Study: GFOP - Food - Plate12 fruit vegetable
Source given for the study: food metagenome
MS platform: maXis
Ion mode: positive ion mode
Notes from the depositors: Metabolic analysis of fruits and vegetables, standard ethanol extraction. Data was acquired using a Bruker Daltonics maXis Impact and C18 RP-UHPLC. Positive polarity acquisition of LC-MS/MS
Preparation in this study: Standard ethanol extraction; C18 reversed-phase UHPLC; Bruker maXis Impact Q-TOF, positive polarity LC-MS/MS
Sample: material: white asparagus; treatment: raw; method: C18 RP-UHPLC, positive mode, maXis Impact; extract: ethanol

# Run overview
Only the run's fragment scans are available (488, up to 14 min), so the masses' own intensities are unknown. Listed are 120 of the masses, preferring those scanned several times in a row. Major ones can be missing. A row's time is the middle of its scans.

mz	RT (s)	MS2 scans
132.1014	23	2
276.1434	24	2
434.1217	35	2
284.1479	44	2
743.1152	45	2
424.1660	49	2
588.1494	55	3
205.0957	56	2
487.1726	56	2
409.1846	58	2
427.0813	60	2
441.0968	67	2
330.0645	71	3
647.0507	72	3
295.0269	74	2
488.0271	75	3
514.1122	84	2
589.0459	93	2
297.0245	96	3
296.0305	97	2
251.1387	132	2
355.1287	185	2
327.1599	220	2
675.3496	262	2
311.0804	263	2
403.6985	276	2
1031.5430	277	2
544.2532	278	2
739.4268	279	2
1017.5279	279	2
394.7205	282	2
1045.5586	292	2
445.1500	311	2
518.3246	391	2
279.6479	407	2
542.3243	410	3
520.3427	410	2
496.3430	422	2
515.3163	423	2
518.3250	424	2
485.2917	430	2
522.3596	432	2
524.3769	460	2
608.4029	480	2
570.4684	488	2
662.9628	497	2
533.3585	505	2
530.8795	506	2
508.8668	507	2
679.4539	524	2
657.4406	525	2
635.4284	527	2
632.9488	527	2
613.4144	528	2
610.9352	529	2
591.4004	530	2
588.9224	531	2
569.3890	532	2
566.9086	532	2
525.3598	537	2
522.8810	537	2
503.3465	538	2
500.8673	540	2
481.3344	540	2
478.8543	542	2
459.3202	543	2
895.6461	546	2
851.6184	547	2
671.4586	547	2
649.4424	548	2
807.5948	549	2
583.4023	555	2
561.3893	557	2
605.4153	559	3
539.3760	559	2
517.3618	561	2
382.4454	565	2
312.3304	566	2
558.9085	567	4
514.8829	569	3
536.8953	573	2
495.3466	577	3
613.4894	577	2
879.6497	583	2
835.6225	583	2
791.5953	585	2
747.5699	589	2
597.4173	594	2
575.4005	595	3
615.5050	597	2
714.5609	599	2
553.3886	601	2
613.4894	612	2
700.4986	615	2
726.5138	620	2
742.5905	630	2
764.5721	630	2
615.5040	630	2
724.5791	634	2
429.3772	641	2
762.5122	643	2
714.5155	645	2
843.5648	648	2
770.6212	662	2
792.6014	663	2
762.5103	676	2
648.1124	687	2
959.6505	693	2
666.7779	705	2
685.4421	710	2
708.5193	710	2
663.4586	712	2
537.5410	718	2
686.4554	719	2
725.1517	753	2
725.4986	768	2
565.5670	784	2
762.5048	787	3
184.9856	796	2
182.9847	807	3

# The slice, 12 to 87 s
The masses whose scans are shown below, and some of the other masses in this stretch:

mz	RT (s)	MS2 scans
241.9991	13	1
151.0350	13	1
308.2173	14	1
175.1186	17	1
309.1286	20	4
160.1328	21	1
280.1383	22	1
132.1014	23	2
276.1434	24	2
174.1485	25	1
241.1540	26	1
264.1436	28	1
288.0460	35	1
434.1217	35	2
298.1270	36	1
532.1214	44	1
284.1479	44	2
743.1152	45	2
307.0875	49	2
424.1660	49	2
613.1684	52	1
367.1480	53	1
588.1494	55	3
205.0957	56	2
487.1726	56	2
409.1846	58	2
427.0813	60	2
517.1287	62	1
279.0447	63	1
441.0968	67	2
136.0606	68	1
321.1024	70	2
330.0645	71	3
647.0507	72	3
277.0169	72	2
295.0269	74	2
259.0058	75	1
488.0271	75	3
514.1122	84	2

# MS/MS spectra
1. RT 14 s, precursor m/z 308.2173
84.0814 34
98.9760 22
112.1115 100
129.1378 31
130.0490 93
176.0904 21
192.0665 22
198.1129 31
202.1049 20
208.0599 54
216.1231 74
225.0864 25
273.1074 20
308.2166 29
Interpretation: Fragments with one fitting formula: 129.1378 C7H17N2+, 112.1115 C7H14N+, 84.0814 C5H10N+. Possible markers: 84.0814 (lysine or pipecolate immonium).

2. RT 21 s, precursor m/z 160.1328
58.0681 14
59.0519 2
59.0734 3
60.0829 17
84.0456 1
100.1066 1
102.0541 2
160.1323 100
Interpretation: Fragments with one fitting formula: 102.0541 C4H8NO2+.

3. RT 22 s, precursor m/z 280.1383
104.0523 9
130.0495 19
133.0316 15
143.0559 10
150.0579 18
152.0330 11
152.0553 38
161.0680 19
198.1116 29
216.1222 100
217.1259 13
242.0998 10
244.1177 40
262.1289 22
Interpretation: Ion C11H22NO7+, likely [M+H]+ of C11H21NO7; structure open. (p = 0.94).
Structure candidates for C11H21NO7 [M+H]+, most likely first: CC(C)C(NC(C=O)C(O)C(O)C(O)CO)C(=O)O, p=18%; CC(C)C(NCC(=O)C(O)C(O)C(O)CO)C(=O)O, p=13%; N-(1-Deoxy-1-fructosyl)valine, CC(C)C(NCC1(O)OC(CO)C(O)C1O)C(=O)O, p=9%; N-(1-deoxy-fructopyranos-1-yl)-valine betaine, CC(C)C(NCC1(O)OCC(O)C(O)C1O)C(=O)O, p=5%; other, p=55%

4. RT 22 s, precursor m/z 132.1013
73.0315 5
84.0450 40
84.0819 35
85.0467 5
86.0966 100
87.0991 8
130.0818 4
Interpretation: Losses from the precursor: CH2O2 to 86.0966. [M+H]+ of C6H13NO2; a weak lead is Leucine, CC(C)CC(N)C(=O)O or something close to it. (p = 0.61) Class: Carboxylic acids and derivatives.

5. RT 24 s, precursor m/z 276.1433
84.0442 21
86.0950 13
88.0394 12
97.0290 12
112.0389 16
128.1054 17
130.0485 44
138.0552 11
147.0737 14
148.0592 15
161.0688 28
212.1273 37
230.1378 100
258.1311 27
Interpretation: Composition C12H22NO6+; not identified further. (p = 1.00). Class: Carboxylic acids and derivatives.
Structure candidates for C12H23NO7 [M+H-H2O]+, most likely first: CC(C)CC(NCC(=O)C(O)C(O)C(O)CO)C(=O)O, p=17%; CC(C)CC(NC(C=O)C(O)C(O)C(O)CO)C(=O)O, p=16%; other, p=67%

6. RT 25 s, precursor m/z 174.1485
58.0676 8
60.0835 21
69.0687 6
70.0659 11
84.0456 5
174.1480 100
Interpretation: Ion C9H20NO2+, likely [M+H]+ of C9H19NO2; structure open.

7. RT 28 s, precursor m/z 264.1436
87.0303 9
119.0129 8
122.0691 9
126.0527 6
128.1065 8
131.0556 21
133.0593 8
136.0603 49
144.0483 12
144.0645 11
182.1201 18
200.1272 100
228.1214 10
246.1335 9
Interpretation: Composition C11H22NO6+; not identified further. (p = 0.94).
Structure candidates for C11H21NO6 [M+H]+, most likely first: CC(C)CC(NCC(=O)C(O)C(O)CO)C(=O)O, p=28%; CC(C)CC(NCC1(O)OCC(O)C1O)C(=O)O (in silico), p=13%; other, p=59%

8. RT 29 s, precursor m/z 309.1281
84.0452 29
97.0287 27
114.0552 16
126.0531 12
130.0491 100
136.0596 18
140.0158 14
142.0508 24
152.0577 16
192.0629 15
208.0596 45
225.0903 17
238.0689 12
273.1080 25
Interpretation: Losses from the precursor: 2 H2O to 273.1080. [M+H]+ of C11H20N2O8; best candidate, uncertain: NC(=O)CCC(NCC(=O)C(O)C(O)C(O)CO)C(=O)O. (p = 0.52).
Structure candidates for C11H20N2O8 [M+H]+, most likely first: NC(=O)CCC(NCC(=O)C(O)C(O)C(O)CO)C(=O)O, p=52%; other, p=48%

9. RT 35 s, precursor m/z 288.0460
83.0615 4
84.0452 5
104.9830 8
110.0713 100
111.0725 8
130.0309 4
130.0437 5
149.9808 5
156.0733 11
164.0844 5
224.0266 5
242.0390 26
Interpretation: Losses from the precursor: CH2O2 to 242.0390. Fragments with one fitting formula: 84.0452 C4H6NO+.

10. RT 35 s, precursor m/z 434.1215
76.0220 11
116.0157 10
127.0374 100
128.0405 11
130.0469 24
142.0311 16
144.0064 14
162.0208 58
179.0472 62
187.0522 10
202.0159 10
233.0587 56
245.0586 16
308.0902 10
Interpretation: Ion C16H24N3O9S+, likely [M+H]+ of C16H23N3O9S; structure open. (p = 0.95) Class: Carboxylic acids and derivatives.

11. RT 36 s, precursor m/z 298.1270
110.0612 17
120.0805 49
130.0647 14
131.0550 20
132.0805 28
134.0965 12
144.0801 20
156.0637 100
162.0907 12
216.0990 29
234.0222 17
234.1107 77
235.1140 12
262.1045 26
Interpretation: Ion C14H20NO6+, likely [M+H]+ of C14H19NO6; structure open. (p = 0.94). Class: Carboxylic acids and derivatives.
Structure candidates for C14H19NO6 [M+H]+, most likely first: O=C(O)C(Cc1ccccc1)NCC1(O)OCC(O)C1O, p=28%; O=CC(NC(Cc1ccccc1)C(=O)O)C(O)C(O)CO (in silico), p=5%; O=C(O)C(Cc1ccccc1)N=CC(O)C(O)C(O)CO (in silico), p=3%; other, p=64%

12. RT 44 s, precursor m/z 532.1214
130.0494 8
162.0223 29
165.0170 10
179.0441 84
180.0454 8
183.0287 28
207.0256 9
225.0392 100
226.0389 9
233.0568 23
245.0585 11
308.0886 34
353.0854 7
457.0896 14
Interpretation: Losses from the precursor: C2H5NO2 to 457.0896. Tentative formulas, best first: C23H22N3O12+, score 0.15.

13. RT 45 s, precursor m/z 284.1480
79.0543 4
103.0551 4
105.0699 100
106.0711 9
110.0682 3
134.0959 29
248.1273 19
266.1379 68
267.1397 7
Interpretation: Ion C14H22NO5+, likely [M+H]+ of C14H21NO5; structure open. (p = 0.97).
Structure candidates for C14H21NO5 [M+H]+, most likely first: 3,4,5,6-tetrahydroxy-2-(2-phenylethylamino)hexanal, O=CC(NCCc1ccccc1)C(O)C(O)C(O)CO, p=14%; OCC1OC(O)(CNCCc2ccccc2)C(O)C1O (in silico), p=5%; OC1COC(O)(CNCCc2ccccc2)C(O)C1O (in silico), p=5%; OCC1(O)OC(CNCCc2ccccc2)C(O)C1O, p=3%; other, p=73%

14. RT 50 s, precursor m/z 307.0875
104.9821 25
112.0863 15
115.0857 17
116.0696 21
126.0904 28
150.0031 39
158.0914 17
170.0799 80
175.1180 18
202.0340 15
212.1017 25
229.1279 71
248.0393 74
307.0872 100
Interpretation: [M+H]+ of C10H18N4O3S2; best candidate, uncertain: NC(N)=NCCCC(NC(=O)C1CSSC1)C(=O)O. (p = 0.51).
Structure candidates for C10H18N4O3S2 [M+H]+, most likely first: NC(N)=NCCCC(NC(=O)C1CSSC1)C(=O)O, p=51%; other, p=49%

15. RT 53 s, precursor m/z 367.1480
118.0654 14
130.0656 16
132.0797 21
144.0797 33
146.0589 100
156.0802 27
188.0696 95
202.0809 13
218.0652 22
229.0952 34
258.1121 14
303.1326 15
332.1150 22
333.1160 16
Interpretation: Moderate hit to 1-beta-D-Glucopyranosyl-L-tryptophan, NC(Cc1cn(C2OC(CO)C(O)C(O)C2O)c2ccccc12)C(=O)O; C17H22N2O7 as [M+H]+. The formula is firmer than the structure.

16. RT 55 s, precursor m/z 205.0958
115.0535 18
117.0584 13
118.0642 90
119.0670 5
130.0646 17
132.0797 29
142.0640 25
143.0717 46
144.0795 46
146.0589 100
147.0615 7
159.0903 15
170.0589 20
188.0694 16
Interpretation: Level 2: Tryptophan | C11H12N2O2 | [M+H]+ | NC(Cc1c[nH]c2ccccc12)C(=O)O

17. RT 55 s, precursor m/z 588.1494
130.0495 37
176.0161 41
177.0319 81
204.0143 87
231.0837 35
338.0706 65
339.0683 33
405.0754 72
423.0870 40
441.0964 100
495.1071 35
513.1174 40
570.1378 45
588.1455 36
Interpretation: Losses from the precursor: H2O to 570.1378, C2H5NO2 to 513.1174. Tentative formulas, best first: C29H27NNaO11+, score 0.46.

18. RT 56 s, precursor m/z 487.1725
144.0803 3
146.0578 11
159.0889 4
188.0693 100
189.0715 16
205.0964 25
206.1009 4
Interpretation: Tentative formulas, best first: C24H27N2O9+, score 0.12.

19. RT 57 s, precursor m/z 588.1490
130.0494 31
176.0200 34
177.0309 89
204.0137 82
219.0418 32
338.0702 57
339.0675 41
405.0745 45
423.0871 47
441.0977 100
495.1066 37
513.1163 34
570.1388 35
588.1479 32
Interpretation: Losses from the precursor: H2O to 570.1388, C2H5NO2 to 513.1163. Tentative formulas, best first: C24H31NO14P+, score 0.40; C29H27NNaO11+, score 0.09.

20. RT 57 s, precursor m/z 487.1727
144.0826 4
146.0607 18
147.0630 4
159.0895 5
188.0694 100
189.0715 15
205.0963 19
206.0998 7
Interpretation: Tentative formulas, best first: C24H27N2O9+, score 0.13.

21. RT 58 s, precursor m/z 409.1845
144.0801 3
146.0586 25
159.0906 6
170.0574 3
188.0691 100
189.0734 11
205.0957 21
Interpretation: Elutes with scan 16, and together they fit one molecule, C11H12N2O2, as [M+H]+ there and [2M+H]+ here. That would make the ion C22H25N4O4+.

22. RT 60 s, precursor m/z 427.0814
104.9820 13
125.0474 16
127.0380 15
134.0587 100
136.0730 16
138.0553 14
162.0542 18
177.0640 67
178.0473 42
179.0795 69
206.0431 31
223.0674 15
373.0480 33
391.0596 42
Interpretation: Losses from the precursor: 2 H2O to 391.0596, 3 H2O to 373.0480. Tentative formulas, best first: C13H19N2O14+, score 0.23; C17H19N2O9S+, score 0.14.

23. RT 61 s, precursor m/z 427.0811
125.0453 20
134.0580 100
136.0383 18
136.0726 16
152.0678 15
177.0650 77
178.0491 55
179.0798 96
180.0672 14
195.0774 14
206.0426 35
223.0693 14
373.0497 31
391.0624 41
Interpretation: Losses from the precursor: 2 H2O to 391.0624, 3 H2O to 373.0497. Tentative formulas, best first: C17H19N2O9S+, score 0.10; C13H19N2O14+, score 0.10.

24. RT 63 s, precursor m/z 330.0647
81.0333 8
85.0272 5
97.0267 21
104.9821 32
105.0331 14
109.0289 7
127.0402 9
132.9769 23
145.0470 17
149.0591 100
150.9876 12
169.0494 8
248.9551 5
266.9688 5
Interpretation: Tentative formulas, best first: C13H16NO7S+, score 0.45.

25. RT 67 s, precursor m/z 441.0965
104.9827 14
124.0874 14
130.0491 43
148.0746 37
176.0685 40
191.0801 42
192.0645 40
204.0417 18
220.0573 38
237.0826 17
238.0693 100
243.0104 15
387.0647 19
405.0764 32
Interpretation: Losses from the precursor: 2 H2O to 405.0764, 3 H2O to 387.0647. Tentative formulas, best first: C18H21N2O9S+, score 0.26; C14H21N2O14+, score 0.10.

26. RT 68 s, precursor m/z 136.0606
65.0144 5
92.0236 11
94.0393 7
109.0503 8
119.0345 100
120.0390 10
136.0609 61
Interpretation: Composition C5H6N5+; not identified further. (p = 1.00)

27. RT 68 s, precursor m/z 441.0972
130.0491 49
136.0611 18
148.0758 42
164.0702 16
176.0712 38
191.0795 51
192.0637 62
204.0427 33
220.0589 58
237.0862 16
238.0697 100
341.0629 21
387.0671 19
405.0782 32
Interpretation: Losses from the precursor: 2 H2O to 405.0782, 3 H2O to 387.0671. Tentative formulas, best first: C18H21N2O9S+, score 0.14.

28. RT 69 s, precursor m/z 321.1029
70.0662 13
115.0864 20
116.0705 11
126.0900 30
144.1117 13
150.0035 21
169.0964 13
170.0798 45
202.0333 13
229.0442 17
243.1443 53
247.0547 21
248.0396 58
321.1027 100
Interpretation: Fragments with one fitting formula: 116.0705 C5H10NO2+, 115.0864 C5H11N2O+, 70.0662 C4H8N+. Possible markers: 70.0662 (proline immonium).

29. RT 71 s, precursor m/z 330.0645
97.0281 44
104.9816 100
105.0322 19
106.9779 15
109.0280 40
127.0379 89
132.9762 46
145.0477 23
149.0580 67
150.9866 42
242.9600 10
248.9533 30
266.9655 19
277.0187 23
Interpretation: Tentative formulas, best first: C13H16NO7S+, score 0.55. If right, neutral C13H15NO7S, [M+H]+.

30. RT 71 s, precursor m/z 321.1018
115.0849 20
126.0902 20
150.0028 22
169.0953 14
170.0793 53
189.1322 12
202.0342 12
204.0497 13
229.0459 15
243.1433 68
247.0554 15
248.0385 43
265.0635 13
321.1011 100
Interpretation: Fragments with one fitting formula: 115.0849 C5H11N2O+.

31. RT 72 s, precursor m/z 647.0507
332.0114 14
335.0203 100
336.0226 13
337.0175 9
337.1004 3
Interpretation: Tentative formulas, best first: C27H19O19+, score 0.30; C25H20NaO19+, score 0.13.

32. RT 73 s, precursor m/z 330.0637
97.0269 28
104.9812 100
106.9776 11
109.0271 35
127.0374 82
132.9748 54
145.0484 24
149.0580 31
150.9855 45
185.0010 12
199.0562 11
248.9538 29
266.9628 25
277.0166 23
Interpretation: Tentative formulas, best first: C13H16NO7S+, score 0.42.

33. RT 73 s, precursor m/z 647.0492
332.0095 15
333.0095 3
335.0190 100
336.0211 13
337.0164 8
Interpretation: Tentative formulas, best first: C25H20NaO19+, score 0.12.

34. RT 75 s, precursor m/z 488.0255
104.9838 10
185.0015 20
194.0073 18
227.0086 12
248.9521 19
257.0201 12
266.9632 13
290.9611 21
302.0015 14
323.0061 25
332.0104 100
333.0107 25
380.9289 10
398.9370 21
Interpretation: No annotation.

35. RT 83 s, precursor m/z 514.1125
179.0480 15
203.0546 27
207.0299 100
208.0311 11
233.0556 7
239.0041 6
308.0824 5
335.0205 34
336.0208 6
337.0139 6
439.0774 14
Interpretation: Losses from the precursor: C2H5NO2 to 439.0774. Tentative composition C20H24N3O11S+. (p = 0.66)

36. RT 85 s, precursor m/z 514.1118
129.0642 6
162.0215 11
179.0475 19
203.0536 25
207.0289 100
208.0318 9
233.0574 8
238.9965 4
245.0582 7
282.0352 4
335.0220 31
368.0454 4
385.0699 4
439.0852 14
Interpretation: Tentative composition C20H24N3O11S+. (p = 0.66) Class: Carboxylic acids and derivatives.

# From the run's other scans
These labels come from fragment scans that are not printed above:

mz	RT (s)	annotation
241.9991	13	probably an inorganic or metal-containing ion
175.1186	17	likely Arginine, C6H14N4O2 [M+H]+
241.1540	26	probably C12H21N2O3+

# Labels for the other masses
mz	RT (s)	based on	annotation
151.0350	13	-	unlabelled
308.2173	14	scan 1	unlabelled
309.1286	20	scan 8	tentatively NC(=O)CCC(NCC(=O)C(O)C(O)C(O)CO)C(=O)O, C11H20N2O8 [M+H]+
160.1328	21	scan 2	unlabelled
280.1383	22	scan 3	probably C11H21NO7 [M+H]+
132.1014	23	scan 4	tentatively Leucine or an isomer, C6H13NO2 [M+H]+
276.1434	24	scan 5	C12H22NO6+
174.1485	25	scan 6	probably C9H19NO2 [M+H]+
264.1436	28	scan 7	C11H22NO6+
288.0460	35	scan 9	unlabelled
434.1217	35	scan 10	probably C16H23N3O9S [M+H]+
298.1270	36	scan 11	probably C14H19NO6 [M+H]+
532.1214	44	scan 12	unlabelled
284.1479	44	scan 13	probably C14H21NO5 [M+H]+
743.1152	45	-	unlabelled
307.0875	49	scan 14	tentatively NC(N)=NCCCC(NC(=O)C1CSSC1)C(=O)O, C10H18N4O3S2 [M+H]+
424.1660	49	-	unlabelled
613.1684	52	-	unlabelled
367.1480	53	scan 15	tentatively 1-beta-D-Glucopyranosyl-L-tryptophan or an isomer, C17H22N2O7 [M+H]+
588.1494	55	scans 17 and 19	unlabelled
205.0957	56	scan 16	putatively Tryptophan, C11H12N2O2 [M+H]+
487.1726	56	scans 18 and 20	unlabelled
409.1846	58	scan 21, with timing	probably [2M+H]+ of the molecule that gives 205.0957 (putatively Tryptophan)
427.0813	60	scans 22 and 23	unlabelled
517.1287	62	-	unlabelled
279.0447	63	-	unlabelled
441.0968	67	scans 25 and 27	unlabelled
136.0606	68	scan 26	C5H6N5+
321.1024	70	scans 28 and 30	unlabelled
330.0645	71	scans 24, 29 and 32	unlabelled
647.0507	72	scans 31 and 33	unlabelled
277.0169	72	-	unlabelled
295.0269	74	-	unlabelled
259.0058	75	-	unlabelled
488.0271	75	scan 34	unlabelled
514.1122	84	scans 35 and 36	tentatively C20H24N3O11S+

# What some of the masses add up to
- At 56 s, 2 masses probably come from one molecule, putatively Tryptophan (C11H12N2O2): 205.0957 [M+H]+ and 409.1846 [2M+H]+.